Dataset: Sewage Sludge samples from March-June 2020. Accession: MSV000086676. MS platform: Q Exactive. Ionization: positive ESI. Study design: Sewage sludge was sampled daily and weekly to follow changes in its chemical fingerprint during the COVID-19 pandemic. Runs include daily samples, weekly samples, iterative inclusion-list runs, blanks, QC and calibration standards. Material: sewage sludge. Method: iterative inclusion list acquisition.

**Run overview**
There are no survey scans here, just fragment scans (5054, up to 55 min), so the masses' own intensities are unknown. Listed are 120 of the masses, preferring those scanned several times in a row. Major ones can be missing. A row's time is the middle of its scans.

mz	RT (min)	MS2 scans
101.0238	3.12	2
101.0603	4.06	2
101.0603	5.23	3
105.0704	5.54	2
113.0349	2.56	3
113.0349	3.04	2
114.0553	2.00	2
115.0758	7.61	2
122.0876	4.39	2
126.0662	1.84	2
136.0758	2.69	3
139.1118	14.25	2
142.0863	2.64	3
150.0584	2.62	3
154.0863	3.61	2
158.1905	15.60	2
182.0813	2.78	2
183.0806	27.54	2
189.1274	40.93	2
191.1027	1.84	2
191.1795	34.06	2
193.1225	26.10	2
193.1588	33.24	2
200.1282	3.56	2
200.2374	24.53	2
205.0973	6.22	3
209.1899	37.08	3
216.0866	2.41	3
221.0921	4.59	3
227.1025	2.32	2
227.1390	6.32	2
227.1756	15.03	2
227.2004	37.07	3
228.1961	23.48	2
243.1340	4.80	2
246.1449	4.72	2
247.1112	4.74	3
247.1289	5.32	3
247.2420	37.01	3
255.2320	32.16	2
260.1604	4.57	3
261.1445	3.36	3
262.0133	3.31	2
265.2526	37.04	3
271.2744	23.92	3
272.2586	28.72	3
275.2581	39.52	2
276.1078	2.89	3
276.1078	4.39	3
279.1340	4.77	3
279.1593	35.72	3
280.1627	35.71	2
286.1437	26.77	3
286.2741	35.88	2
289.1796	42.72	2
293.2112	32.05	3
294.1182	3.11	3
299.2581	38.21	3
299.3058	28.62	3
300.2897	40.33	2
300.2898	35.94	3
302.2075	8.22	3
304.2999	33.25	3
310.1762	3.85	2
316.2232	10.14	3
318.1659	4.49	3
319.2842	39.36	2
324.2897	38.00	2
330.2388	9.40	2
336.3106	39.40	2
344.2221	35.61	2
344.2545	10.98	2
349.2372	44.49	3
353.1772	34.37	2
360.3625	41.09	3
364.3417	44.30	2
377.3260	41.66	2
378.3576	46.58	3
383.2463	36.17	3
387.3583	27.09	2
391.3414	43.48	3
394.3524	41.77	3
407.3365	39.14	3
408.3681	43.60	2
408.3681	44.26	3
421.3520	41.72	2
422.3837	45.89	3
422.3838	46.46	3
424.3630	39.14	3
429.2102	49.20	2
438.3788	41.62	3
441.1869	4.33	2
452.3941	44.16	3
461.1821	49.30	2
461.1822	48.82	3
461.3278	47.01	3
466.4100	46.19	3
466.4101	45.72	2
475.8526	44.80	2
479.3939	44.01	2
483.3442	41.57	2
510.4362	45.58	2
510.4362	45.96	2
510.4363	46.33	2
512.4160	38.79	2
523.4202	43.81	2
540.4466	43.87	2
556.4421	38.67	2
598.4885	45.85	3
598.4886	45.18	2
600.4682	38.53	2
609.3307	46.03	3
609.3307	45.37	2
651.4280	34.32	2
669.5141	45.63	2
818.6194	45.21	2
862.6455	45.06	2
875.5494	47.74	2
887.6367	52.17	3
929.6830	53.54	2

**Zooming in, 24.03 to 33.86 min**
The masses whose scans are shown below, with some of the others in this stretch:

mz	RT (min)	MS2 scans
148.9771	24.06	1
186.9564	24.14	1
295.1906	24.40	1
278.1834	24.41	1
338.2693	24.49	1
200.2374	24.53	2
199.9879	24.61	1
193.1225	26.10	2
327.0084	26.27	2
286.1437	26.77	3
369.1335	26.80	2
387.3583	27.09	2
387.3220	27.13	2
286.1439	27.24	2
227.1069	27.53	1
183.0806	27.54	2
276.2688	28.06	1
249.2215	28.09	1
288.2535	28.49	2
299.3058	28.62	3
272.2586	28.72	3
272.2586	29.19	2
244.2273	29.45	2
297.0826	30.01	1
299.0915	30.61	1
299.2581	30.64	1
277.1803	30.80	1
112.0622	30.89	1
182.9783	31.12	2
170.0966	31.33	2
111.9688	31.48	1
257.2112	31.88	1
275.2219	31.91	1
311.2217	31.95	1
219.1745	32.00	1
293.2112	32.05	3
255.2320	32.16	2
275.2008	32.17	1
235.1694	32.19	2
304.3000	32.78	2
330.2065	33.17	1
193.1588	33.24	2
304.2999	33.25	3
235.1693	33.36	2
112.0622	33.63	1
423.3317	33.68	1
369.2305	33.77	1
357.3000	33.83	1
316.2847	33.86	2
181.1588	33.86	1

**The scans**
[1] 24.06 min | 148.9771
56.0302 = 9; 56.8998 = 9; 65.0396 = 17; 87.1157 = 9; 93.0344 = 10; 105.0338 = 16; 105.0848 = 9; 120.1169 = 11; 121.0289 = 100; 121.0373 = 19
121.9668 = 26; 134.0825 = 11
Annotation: Precursor loses HCN to 121.9668.

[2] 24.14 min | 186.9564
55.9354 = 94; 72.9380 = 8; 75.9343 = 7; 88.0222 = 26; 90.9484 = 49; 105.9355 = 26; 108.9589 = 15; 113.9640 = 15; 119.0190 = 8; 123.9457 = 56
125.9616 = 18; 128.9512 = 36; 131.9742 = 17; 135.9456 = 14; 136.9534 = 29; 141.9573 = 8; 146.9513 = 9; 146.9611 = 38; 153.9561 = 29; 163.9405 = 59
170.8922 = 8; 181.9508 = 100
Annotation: Likely inorganic or metal-containing ion. (p = 0.80)

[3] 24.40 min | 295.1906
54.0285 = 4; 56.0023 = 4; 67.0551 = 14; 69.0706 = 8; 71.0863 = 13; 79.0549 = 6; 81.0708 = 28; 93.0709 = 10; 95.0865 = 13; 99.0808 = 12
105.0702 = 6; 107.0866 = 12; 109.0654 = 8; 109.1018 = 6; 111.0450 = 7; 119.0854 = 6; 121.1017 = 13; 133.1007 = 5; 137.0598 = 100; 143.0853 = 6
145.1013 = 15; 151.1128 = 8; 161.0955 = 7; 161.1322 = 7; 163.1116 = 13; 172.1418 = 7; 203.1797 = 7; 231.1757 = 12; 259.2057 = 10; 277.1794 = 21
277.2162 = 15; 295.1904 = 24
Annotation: The ion is C17H27O4+. (p = 0.99).
Annotated peaks:
67.0551 = C5H7+
69.0706 = C5H9+
71.0863 = C5H11+
79.0549 = C6H7+
81.0708 = C6H9+
93.0709 = C7H9+
95.0865 = C7H11+
99.0808 = C6H11O+ (loss of C11H16O3)
105.0702 = C8H9+ (loss of C9H18O4)
107.0866 = C8H11+ (loss of C9H16O4)
109.0654 = C7H9O+ (loss of C10H18O3)
109.1018 = C8H13+ (loss of C9H14O4)
111.0450 = C6H7O2+ (loss of C11H20O2)
119.0854 = C9H11+ (loss of C8H16O4)
121.1017 = C9H13+ (loss of C8H14O4)
137.0598 = C8H9O2+ (loss of C9H18O2)
143.0853 = C11H11+
145.1013 = C11H13+ (loss of C6H14O4)
151.1128 = C10H15O+ (loss of C7H12O3)
161.1322 = C12H17+ (loss of C5H10O4)
163.1116 = C11H15O+ (loss of C6H12O3)
203.1797 = C15H23+ (loss of C2H4O4)
231.1757 = C16H23O+ (loss of CH2O2 + H2O)
295.1904 = C17H27O4+ precursor

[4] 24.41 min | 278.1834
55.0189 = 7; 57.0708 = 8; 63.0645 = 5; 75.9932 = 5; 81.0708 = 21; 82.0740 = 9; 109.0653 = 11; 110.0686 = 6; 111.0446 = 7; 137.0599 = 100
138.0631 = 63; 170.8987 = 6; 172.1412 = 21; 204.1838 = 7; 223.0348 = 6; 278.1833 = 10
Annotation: [M+H]+ of C17H24O3; a weak lead is shogaol, CCCCCC=CC(=O)CCc1ccc(O)c(OC)c1 or something close to it. (p = 0.60) Class: Phenols. What was isolated is the M+1 isotope of that ion.

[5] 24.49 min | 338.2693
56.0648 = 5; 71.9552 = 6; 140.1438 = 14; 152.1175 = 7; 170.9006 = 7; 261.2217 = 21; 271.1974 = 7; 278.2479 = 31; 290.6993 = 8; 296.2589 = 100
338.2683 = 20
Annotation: The ion is C20H36NO3+. (p = 0.99).
Ranked candidates for C20H35NO3 [M+H]+:
0.25 2-acetamidooctadeca-9,12-dienoic acid, CCCCCC=CCC=CCCCCCCC(NC(C)=O)C(=O)O
0.12 [(2S,3R,11E)-2-acetamidohexadeca-11,15-dien-3-yl] acetate, C=CCCC=CCCCCCCCC(OC(C)=O)C(C)NC(C)=O
0.03 CC(=O)NCCCCCC=CCC=CCCCCCCCC(=O)O (in silico)
0.60 not listed
Annotated peaks:
140.1438 = C9H18N+ (loss of C11H18O3)
261.2217 = C18H29O+ (loss of C2H7NO2)
296.2589 = C18H34NO2+ (loss of C2H2O)
338.2683 = C20H36NO3+ precursor

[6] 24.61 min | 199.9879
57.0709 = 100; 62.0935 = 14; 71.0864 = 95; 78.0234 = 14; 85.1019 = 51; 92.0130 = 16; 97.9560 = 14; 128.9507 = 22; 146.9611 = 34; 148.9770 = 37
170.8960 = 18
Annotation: Likely inorganic or metal-containing ion. A better scan would help confirm this. (p = 0.78)

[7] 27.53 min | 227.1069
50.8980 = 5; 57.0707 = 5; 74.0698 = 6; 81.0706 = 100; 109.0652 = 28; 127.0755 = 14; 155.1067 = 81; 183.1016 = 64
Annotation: C15H15O2+; most likely C15H14O2 as [M+H]+. No structure assigned.

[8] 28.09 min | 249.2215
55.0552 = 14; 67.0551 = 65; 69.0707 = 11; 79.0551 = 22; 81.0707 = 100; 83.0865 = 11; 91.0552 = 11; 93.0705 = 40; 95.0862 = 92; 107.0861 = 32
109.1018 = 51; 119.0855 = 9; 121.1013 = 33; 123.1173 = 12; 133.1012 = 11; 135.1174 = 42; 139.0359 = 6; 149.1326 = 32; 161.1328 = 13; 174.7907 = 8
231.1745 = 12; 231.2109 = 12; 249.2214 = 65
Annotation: The ion is C17H29O+. (p = 1.00).
Annotated peaks:
55.0552 = C4H7+ (loss of C13H22O)
67.0551 = C5H7+ (loss of C12H22O)
69.0707 = C5H9+ (loss of C12H20O)
79.0551 = C6H7+ (loss of C11H22O)
81.0707 = C6H9+ (loss of C11H20O)
83.0865 = C6H11+ (loss of C11H18O)
91.0552 = C7H7+ (loss of C10H22O)
93.0705 = C7H9+ (loss of C10H20O)
95.0862 = C7H11+ (loss of C10H18O)
107.0861 = C8H11+ (loss of C9H18O)
109.1018 = C8H13+ (loss of C9H16O)
119.0855 = C9H11+ (loss of C8H18O)
121.1013 = C9H13+ (loss of C8H16O)
123.1173 = C9H15+ (loss of C8H14O)
133.1012 = C10H13+ (loss of C7H16O)
135.1174 = C10H15+ (loss of C7H14O)
149.1326 = C11H17+ (loss of C6H12O)
161.1328 = C12H17+ (loss of C5H12O)
231.2109 = C17H27+ (loss of H2O)
249.2214 = C17H29O+ precursor

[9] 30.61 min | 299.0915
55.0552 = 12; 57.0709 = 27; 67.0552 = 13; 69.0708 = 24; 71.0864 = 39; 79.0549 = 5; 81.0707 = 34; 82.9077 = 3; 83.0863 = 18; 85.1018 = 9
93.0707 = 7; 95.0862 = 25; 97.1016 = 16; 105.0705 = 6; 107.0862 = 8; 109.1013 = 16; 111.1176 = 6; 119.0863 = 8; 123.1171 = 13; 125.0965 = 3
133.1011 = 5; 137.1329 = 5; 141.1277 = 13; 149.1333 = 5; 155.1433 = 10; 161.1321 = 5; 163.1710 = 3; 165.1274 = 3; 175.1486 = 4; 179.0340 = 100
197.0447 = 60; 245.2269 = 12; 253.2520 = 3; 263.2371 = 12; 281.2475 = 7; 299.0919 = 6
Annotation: The ion is C17H15O5+. (p = 0.94).
Ranked candidates for C17H14O5 [M+H]+:
0.07 Isoneobavachalcone, COc1cc(O)c(C=O)cc1C(=O)C=Cc1ccc(O)cc1
0.06 COc1cc(O)c(C(=O)C=Cc2ccc(O)cc2)cc1C=O
0.87 not listed
Annotated peaks:
55.0552 = C4H7+
67.0552 = C5H7+
69.0708 = C5H9+
79.0549 = C6H7+
81.0707 = C6H9+
93.0707 = C7H9+
105.0705 = C8H9+ (loss of C9H6O5)
119.0863 = C9H11+ (loss of C8H4O5)
179.0340 = C9H7O4+ (loss of C8H8O)
197.0447 = C9H9O5+ (loss of C8H6)
299.0919 = C17H15O5+ precursor

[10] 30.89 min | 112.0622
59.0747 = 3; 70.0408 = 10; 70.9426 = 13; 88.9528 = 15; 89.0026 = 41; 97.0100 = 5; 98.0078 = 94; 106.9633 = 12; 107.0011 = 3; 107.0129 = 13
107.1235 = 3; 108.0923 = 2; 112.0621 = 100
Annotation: Best ion formula, uncertain: C3H6N5+. Much of the strong signal is not assigned to this ion.

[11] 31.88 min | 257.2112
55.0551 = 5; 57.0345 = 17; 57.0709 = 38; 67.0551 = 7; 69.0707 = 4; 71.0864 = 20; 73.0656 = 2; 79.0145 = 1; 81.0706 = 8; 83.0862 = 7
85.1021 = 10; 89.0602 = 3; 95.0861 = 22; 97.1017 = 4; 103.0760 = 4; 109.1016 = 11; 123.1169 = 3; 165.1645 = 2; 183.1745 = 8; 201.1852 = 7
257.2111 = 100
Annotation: The ion is C15H29O3+. (p = 1.00). Class: Glycerolipids.
Annotated peaks:
55.0551 = C4H7+
57.0345 = C3H5O+
57.0709 = C4H9+
67.0551 = C5H7+ (loss of C10H22O3)
69.0707 = C5H9+ (loss of C10H20O3)
71.0864 = C5H11+ (loss of C10H18O3)
73.0656 = C4H9O+ (loss of C11H20O2)
81.0706 = C6H9+ (loss of C9H20O3)
83.0862 = C6H11+ (loss of C9H18O3)
85.1021 = C6H13+ (loss of C9H16O3)
95.0861 = C7H11+ (loss of C8H18O3)
97.1017 = C7H13+ (loss of C8H16O3)
103.0760 = C5H11O2+ (loss of C10H18O)
109.1016 = C8H13+ (loss of C7H16O3)
123.1169 = C9H15+ (loss of C6H14O3)
165.1645 = C12H21+ (loss of C3H8O3)
183.1745 = C12H23O+ (loss of C3H6O2)
201.1852 = C12H25O2+ (loss of C3H4O)
257.2111 = C15H29O3+ precursor

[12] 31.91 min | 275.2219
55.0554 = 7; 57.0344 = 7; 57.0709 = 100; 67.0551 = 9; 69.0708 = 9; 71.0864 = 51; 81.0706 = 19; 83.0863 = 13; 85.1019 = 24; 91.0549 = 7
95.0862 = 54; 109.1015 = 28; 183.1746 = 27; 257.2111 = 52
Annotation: [M+H]+ of MG 12:0, C15H30O4. (p = 0.94).
Annotated peaks:
55.0554 = C4H7+
57.0344 = C3H5O+
57.0709 = C4H9+
67.0551 = C5H7+
69.0708 = C5H9+
71.0864 = C5H11+
81.0706 = C6H9+
83.0863 = C6H11+ (loss of C9H20O4)
85.1019 = C6H13+ (loss of C9H18O4)
91.0549 = C7H7+
95.0862 = C7H11+
109.1015 = C8H13+
183.1746 = C12H23O+ (loss of C3H8O3)

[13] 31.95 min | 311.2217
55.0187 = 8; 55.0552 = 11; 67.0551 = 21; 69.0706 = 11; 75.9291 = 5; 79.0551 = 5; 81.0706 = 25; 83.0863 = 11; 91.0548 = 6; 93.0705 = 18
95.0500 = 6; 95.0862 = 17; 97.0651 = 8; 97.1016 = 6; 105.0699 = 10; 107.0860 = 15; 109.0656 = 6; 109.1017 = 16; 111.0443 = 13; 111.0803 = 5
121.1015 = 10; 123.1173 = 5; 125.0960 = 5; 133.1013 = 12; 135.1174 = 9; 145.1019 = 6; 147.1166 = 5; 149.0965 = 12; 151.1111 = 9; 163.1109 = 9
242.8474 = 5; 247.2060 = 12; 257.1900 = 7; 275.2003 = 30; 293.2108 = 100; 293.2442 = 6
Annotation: The ion is C18H31O4+. (p = 1.00).
Annotated peaks:
55.0187 = C3H3O+
55.0552 = C4H7+
67.0551 = C5H7+
69.0706 = C5H9+
79.0551 = C6H7+
81.0706 = C6H9+
83.0863 = C6H11+
91.0548 = C7H7+
93.0705 = C7H9+
95.0500 = C6H7O+
95.0862 = C7H11+
97.0651 = C6H9O+
97.1016 = C7H13+
105.0699 = C8H9+
107.0860 = C8H11+
109.0656 = C7H9O+
109.1017 = C8H13+
111.0443 = C6H7O2+
111.0803 = C7H11O+
121.1015 = C9H13+ (loss of C9H18O4)
123.1173 = C9H15+ (loss of C9H16O4)
125.0960 = C8H13O+ (loss of C10H18O3)
133.1013 = C10H13+ (loss of C8H18O4)
135.1174 = C10H15+ (loss of C8H16O4)
145.1019 = C11H13+
147.1166 = C11H15+ (loss of C7H16O4)
149.0965 = C10H13O+ (loss of C8H18O3)
247.2060 = C17H27O+ (loss of CH2O2 + H2O)

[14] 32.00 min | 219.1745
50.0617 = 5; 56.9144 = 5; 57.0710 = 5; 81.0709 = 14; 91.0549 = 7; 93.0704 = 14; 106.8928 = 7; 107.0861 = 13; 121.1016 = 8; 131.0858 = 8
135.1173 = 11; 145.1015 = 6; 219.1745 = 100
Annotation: The ion is C15H23O+. (p = 1.00).
Annotated peaks:
57.0710 = C4H9+ (loss of C11H14O)
81.0709 = C6H9+ (loss of C9H14O)
91.0549 = C7H7+ (loss of C8H16O)
93.0704 = C7H9+ (loss of C8H14O)
107.0861 = C8H11+ (loss of C7H12O)
121.1016 = C9H13+ (loss of C6H10O)
131.0858 = C10H11+ (loss of C5H12O)
135.1173 = C10H15+ (loss of C5H8O)
145.1015 = C11H13+ (loss of C4H10O)
219.1745 = C15H23O+ precursor

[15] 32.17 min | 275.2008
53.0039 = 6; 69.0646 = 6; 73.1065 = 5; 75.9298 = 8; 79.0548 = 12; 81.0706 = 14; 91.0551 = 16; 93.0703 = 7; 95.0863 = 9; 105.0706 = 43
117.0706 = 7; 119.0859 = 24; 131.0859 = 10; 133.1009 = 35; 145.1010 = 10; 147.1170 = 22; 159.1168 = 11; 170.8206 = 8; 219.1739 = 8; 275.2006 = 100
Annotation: The ion is C18H27O2+. (p = 1.00). Class: Fatty Acyls.
Annotated peaks:
79.0548 = C6H7+ (loss of C12H20O2)
81.0706 = C6H9+ (loss of C12H18O2)
91.0551 = C7H7+ (loss of C11H20O2)
93.0703 = C7H9+ (loss of C11H18O2)
95.0863 = C7H11+ (loss of C11H16O2)
105.0706 = C8H9+ (loss of C10H18O2)
117.0706 = C9H9+ (loss of C9H18O2)
119.0859 = C9H11+ (loss of C9H16O2)
131.0859 = C10H11+ (loss of C8H16O2)
133.1009 = C10H13+ (loss of C8H14O2)
145.1010 = C11H13+ (loss of C7H14O2)
147.1170 = C11H15+ (loss of C7H12O2)
159.1168 = C12H15+ (loss of C6H12O2)
275.2006 = C18H27O2+ precursor

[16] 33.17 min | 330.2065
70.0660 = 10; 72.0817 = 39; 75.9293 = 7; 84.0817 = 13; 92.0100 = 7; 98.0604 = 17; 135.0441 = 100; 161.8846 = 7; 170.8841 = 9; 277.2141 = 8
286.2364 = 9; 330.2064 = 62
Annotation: C20H28NO3+; most likely C20H27NO3 as [M+H]+. No structure assigned. (p = 0.94). Class: Benzodioxoles.
Annotated peaks:
70.0660 = C4H8N+
72.0817 = C4H10N+
84.0817 = C5H10N+
98.0604 = C5H8NO+
135.0441 = C8H7O2+ (loss of C12H21NO)
330.2064 = C20H28NO3+ precursor

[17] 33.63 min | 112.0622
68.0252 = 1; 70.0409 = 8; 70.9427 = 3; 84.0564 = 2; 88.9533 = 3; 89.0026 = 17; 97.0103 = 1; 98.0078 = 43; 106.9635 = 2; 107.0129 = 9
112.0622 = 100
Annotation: Best ion formula, uncertain: C3H6N5+.

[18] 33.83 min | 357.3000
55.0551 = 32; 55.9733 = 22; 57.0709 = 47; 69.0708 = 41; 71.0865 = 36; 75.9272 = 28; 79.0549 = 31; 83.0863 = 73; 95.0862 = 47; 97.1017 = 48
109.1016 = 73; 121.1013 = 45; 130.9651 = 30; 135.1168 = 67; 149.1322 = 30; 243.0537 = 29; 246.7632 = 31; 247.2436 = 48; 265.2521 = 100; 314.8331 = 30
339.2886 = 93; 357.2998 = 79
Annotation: The ion is C21H41O4+. (p = 1.00).
Annotated peaks:
55.0551 = C4H7+
57.0709 = C4H9+
69.0708 = C5H9+
71.0865 = C5H11+
79.0549 = C6H7+
83.0863 = C6H11+
95.0862 = C7H11+
97.1017 = C7H13+
109.1016 = C8H13+
121.1013 = C9H13+
135.1168 = C10H15+
149.1322 = C11H17+
247.2436 = C18H31+
357.2998 = C21H41O4+ precursor

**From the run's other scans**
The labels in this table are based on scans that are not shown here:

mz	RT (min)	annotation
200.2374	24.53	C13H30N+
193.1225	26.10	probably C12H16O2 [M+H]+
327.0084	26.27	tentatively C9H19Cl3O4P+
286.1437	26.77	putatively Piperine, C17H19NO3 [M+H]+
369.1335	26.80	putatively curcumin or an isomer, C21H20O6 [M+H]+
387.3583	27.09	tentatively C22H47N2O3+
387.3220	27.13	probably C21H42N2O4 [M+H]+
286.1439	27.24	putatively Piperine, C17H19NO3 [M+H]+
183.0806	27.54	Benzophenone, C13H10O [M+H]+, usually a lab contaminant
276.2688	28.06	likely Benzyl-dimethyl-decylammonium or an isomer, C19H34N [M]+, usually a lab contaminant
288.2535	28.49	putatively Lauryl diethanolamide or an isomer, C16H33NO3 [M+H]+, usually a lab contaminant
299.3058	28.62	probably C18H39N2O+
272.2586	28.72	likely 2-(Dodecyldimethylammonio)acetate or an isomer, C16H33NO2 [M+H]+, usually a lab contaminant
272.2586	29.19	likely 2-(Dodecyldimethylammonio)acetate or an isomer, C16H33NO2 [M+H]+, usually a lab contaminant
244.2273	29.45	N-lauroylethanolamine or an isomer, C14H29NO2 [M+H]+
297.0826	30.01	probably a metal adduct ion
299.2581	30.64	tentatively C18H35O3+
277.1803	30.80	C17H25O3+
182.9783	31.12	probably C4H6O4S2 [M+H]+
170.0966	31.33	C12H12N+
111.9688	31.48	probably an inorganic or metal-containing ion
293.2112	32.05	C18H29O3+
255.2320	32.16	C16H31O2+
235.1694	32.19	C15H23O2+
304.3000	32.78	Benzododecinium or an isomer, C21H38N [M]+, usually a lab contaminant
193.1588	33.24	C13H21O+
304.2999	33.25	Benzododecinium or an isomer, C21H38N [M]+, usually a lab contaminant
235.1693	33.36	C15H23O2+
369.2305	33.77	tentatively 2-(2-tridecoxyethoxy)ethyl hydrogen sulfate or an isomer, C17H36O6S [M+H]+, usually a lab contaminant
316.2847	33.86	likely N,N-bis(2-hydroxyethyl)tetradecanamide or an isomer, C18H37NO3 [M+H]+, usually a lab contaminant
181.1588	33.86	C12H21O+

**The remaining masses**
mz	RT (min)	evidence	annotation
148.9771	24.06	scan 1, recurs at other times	unassigned (perhaps background, or a peak's tail)
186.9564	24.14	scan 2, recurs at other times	probably an inorganic or metal-containing ion (perhaps background, or a peak's tail)
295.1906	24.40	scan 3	C17H27O4+
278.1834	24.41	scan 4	perhaps an isotope peak of C17H25O3+
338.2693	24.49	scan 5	C20H36NO3+
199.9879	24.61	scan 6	probably an inorganic or metal-containing ion
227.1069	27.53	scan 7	probably C15H14O2 [M+H]+
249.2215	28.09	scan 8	C17H29O+
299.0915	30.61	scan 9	C17H15O5+
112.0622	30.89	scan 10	tentatively C3H6N5+ (the spectrum may be mixed)
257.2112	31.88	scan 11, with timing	probably [M+H-H2O]+ of the molecule that gives 275.2219 (MG 12:0)
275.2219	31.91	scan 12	MG 12:0, C15H30O4 [M+H]+
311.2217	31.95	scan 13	C18H31O4+
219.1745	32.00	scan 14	C15H23O+
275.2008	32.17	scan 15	C18H27O2+
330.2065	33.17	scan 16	probably C20H27NO3 [M+H]+
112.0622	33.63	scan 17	tentatively C3H6N5+
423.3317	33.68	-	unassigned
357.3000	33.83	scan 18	C21H41O4+

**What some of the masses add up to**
- At 31.91 min, 2 masses probably come from one molecule, MG 12:0 (C15H30O4): 275.2219 [M+H]+ and 257.2112 [M+H-H2O]+.